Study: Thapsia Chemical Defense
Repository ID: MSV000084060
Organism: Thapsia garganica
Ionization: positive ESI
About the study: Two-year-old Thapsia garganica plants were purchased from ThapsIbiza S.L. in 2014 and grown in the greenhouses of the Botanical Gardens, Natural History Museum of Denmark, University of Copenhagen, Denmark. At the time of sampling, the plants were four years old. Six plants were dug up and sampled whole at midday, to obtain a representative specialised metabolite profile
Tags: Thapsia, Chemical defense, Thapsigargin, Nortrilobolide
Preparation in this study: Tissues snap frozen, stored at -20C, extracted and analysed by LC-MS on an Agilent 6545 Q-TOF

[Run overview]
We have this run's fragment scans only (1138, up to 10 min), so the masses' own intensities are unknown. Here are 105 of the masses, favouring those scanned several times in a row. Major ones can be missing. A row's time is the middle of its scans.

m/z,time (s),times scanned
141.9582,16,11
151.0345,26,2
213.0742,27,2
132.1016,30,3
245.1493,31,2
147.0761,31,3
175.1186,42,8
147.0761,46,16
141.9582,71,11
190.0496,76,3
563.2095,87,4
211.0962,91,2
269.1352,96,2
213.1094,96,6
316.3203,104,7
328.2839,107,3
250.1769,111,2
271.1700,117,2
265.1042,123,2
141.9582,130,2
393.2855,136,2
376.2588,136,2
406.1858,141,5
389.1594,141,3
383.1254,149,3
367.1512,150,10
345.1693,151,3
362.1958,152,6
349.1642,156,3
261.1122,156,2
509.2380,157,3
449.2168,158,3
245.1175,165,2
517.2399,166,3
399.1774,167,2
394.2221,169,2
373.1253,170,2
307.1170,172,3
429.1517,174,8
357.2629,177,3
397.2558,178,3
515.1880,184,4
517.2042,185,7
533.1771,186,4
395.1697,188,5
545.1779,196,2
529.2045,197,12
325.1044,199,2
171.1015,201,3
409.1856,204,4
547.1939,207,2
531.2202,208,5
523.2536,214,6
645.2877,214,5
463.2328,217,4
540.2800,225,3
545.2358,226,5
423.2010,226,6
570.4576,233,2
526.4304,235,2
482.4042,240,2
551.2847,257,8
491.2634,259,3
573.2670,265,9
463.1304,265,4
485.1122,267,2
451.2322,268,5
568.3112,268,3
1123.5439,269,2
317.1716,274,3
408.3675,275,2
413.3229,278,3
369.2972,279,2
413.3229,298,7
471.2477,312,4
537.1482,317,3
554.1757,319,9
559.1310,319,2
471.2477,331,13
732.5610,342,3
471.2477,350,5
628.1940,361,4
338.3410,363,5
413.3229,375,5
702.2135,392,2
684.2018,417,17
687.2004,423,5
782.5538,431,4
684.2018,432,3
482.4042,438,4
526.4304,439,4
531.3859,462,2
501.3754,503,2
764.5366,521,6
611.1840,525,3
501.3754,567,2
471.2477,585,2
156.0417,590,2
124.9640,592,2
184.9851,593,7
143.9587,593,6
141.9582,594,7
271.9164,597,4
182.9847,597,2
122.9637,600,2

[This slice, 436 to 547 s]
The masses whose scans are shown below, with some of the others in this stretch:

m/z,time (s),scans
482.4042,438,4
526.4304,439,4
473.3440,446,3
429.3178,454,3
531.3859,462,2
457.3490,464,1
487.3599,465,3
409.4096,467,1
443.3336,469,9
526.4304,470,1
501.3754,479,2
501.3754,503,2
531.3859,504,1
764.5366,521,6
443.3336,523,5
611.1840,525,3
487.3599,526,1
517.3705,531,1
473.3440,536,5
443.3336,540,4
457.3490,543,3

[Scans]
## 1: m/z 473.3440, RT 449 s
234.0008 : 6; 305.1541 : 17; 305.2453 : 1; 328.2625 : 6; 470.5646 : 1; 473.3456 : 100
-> Tentatively Hexaethylene glycol monododecyl ether, CCCCCCCCCCCCOCCOCCOCCOCCOCCOCCO or a related isomer (C24H50O7, [M+Na]+). This scan alone may not settle the call. Confidence 0.66.
Peaks:
  m/z 305.1541 C12H26NaO7+ loss of C12H24
  m/z 473.3456 C24H50NaO7+ (precursor)

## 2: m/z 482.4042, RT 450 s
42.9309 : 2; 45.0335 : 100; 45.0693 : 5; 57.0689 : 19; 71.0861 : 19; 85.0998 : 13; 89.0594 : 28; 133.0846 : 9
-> Ion formula probably C25H56NO7+. Confidence 0.64.
Candidates for C25H52O7 [M+NH4]+, with the chance of each:
  0.48 CCCCCCCCCCCCCOCCOCCOCCOCCOCCOCCO
  0.52 not listed
Peaks:
  m/z 45.0335 C2H5O+
  m/z 45.0693 C3H9+
  m/z 57.0689 C4H9+
  m/z 71.0861 C5H11+
  m/z 85.0998 C6H13+

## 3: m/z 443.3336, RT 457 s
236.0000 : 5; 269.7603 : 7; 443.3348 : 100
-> Ion formula probably C23H48NaO6+. This scan alone may not settle the call.

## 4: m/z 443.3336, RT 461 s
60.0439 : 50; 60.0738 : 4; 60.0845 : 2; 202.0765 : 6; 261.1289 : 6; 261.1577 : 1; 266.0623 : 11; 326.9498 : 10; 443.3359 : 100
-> Ion formula probably C23H48NaO6+. This scan alone may not settle the call.

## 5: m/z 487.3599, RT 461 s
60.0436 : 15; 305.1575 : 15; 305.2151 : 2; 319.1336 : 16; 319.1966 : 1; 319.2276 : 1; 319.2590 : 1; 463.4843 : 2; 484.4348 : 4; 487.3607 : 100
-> Ion formula probably C25H52NaO7+. This scan alone may not settle the call.

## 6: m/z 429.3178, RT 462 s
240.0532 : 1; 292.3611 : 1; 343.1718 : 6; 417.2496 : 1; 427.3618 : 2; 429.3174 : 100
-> Ion formula probably C22H46NaO6+. This scan alone may not settle the call.

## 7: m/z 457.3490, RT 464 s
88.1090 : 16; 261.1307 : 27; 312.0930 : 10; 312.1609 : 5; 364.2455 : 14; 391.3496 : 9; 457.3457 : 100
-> Ion formula probably C24H50NaO6+. This scan alone may not settle the call.

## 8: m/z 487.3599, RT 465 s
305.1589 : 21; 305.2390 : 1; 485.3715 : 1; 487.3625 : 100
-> Ion formula probably C25H52NaO7+. This scan alone may not settle the call.

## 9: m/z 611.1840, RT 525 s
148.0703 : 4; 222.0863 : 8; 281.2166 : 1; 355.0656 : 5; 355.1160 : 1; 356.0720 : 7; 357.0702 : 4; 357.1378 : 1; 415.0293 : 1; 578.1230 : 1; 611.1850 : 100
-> Reads as siloxane background ion. This scan alone may not settle the call. Confidence 0.93.

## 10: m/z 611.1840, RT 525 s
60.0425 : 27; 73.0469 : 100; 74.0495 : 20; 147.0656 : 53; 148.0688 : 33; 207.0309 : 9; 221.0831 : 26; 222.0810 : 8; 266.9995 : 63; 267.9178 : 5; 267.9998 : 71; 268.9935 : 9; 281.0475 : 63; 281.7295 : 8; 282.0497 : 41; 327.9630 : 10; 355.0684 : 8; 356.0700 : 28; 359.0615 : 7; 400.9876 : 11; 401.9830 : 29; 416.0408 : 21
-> Reads as siloxane background ion. Confidence 0.95.

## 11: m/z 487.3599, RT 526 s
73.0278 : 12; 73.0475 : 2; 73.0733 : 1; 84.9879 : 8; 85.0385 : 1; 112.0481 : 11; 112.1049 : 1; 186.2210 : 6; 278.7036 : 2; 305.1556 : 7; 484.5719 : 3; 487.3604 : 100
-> Ion formula probably C25H52NaO7+. This scan alone may not settle the call. Confidence 0.72.
Candidates for C25H52O7 [M+Na]+, with the chance of each:
  0.29 CCCCCCCCCCCCCOCCOCCOCCOCCOCCOCCO
  0.03 CC(C)CCCCCCCCCCOCCOCCOCCOCCOCCOCCO
  0.68 not listed
Peaks:
  m/z 73.0278 C3H5O2+
  m/z 305.1556 C12H26NaO7+ loss of C13H26
  m/z 487.3604 C25H52NaO7+ (precursor)

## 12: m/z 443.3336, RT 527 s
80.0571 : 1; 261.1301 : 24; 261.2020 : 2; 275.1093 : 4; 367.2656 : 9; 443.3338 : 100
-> Ion formula probably C23H48NaO6+. Confidence 0.54.
Candidates for C23H48O6 [M+Na]+, with the chance of each:
  0.28 2-[2-[2-[2-(2-tridecoxyethoxy)ethoxy]ethoxy]ethoxy]ethanol, CCCCCCCCCCCCCOCCOCCOCCOCCOCCO
  0.72 not listed
Peaks:
  m/z 261.1301 C10H22NaO6+ loss of C13H26
  m/z 443.3338 C23H48NaO6+ (precursor)

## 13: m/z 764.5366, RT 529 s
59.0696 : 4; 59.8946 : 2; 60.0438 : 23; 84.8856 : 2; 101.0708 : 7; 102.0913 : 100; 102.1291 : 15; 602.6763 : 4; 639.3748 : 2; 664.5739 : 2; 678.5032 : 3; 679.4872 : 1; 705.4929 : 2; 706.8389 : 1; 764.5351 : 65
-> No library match. No formula scored well. Small ions: 101.0708 C4H9N2O+, 60.0438 C2H6NO+.

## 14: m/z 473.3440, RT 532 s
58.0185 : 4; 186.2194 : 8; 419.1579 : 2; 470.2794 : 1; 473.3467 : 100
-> Ion formula probably C24H50NaO7+. This scan alone may not settle the call.

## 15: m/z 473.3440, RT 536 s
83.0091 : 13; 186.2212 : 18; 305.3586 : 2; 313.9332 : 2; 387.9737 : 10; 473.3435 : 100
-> Ion formula probably C24H50NaO7+. This scan alone may not settle the call.

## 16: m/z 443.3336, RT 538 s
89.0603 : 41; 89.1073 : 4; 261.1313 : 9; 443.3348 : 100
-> Ion formula probably C23H48NaO6+. This scan alone may not settle the call. Confidence 0.76.
Candidates for C23H48O6 [M+Na]+, with the chance of each:
  0.20 2-[2-[2-[2-(2-tridecoxyethoxy)ethoxy]ethoxy]ethoxy]ethanol, CCCCCCCCCCCCCOCCOCCOCCOCCOCCO
  0.03 CC(C)CCCCCCCCCCOCCOCCOCCOCCOCCO
  0.77 not listed
Peaks:
  m/z 261.1313 C10H22NaO6+ loss of C13H26
  m/z 443.3348 C23H48NaO6+ (precursor)

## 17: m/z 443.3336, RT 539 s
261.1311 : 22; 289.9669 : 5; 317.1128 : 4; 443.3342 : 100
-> Ion formula probably C23H48NaO6+. Confidence 0.78.
Candidates for C23H48O6 [M+Na]+, with the chance of each:
  0.28 2-[2-[2-[2-(2-tridecoxyethoxy)ethoxy]ethoxy]ethoxy]ethanol, CCCCCCCCCCCCCOCCOCCOCCOCCOCCO
  0.04 CC(C)CCCCCCCCCCOCCOCCOCCOCCOCCO
  0.68 not listed
Peaks:
  m/z 261.1311 C10H22NaO6+ loss of C13H26
  m/z 443.3342 C23H48NaO6+ (precursor)

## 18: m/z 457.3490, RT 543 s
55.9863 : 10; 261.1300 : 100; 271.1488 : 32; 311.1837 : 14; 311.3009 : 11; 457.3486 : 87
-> Ion formula probably C24H50NaO6+. Confidence 0.52.
Candidates for C24H50O6 [M+Na]+, with the chance of each:
  0.44 CCCCCCCCCCCCCCOCCOCCOCCOCCOCCO
  0.56 not listed
Peaks:
  m/z 261.1300 C10H22NaO6+ loss of C14H28
  m/z 271.1488 C12H24NaO5+ loss of C12H26O
  m/z 457.3486 C24H50NaO6+ (precursor)

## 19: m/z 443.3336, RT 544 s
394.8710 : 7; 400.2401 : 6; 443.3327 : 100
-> Ion formula probably C23H48NaO6+. This scan alone may not settle the call.

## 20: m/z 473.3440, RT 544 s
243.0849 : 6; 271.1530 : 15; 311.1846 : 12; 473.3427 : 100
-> Ion formula probably C24H50NaO7+. This scan alone may not settle the call.

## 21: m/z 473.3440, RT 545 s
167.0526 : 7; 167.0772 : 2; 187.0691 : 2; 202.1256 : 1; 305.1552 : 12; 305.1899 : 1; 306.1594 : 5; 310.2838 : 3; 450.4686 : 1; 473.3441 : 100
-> Ion formula probably C24H50NaO7+. This scan alone may not settle the call.

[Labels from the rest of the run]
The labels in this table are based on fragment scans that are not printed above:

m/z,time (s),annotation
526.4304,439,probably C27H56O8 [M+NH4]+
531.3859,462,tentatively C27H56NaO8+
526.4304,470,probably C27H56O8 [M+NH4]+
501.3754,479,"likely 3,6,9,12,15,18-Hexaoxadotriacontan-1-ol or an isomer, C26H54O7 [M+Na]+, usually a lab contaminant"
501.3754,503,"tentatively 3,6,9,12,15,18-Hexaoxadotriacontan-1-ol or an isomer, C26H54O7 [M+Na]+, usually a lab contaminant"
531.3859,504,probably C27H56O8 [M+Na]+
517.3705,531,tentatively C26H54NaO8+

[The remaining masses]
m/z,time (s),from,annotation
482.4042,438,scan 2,tentatively C25H56NO7+
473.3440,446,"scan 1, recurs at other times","tentatively Hexaethylene glycol monododecyl ether or an isomer, C24H50O7 [M+Na]+, usually a lab contaminant (perhaps background, or a peak's tail)"
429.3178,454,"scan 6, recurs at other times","tentatively C22H46NaO6+ (perhaps background, or a peak's tail)"
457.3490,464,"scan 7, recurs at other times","tentatively C24H50NaO6+ (perhaps background, or a peak's tail)"
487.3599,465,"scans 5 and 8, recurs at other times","tentatively C25H52NaO7+ (perhaps background, or a peak's tail)"
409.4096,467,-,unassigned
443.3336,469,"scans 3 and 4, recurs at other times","tentatively C23H48NaO6+ (perhaps background, or a peak's tail)"
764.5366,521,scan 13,unassigned
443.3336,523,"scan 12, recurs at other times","tentatively C23H48NaO6+ (perhaps background, or a peak's tail)"
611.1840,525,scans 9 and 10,probably a siloxane background ion
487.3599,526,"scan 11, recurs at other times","tentatively C25H52NaO7+ (perhaps background, or a peak's tail)"
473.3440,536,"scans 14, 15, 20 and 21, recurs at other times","tentatively C24H50NaO7+ (perhaps background, or a peak's tail)"
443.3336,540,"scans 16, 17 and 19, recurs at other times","tentatively C23H48NaO6+ (perhaps background, or a peak's tail)"
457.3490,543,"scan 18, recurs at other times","tentatively C24H50NaO6+ (perhaps background, or a peak's tail)"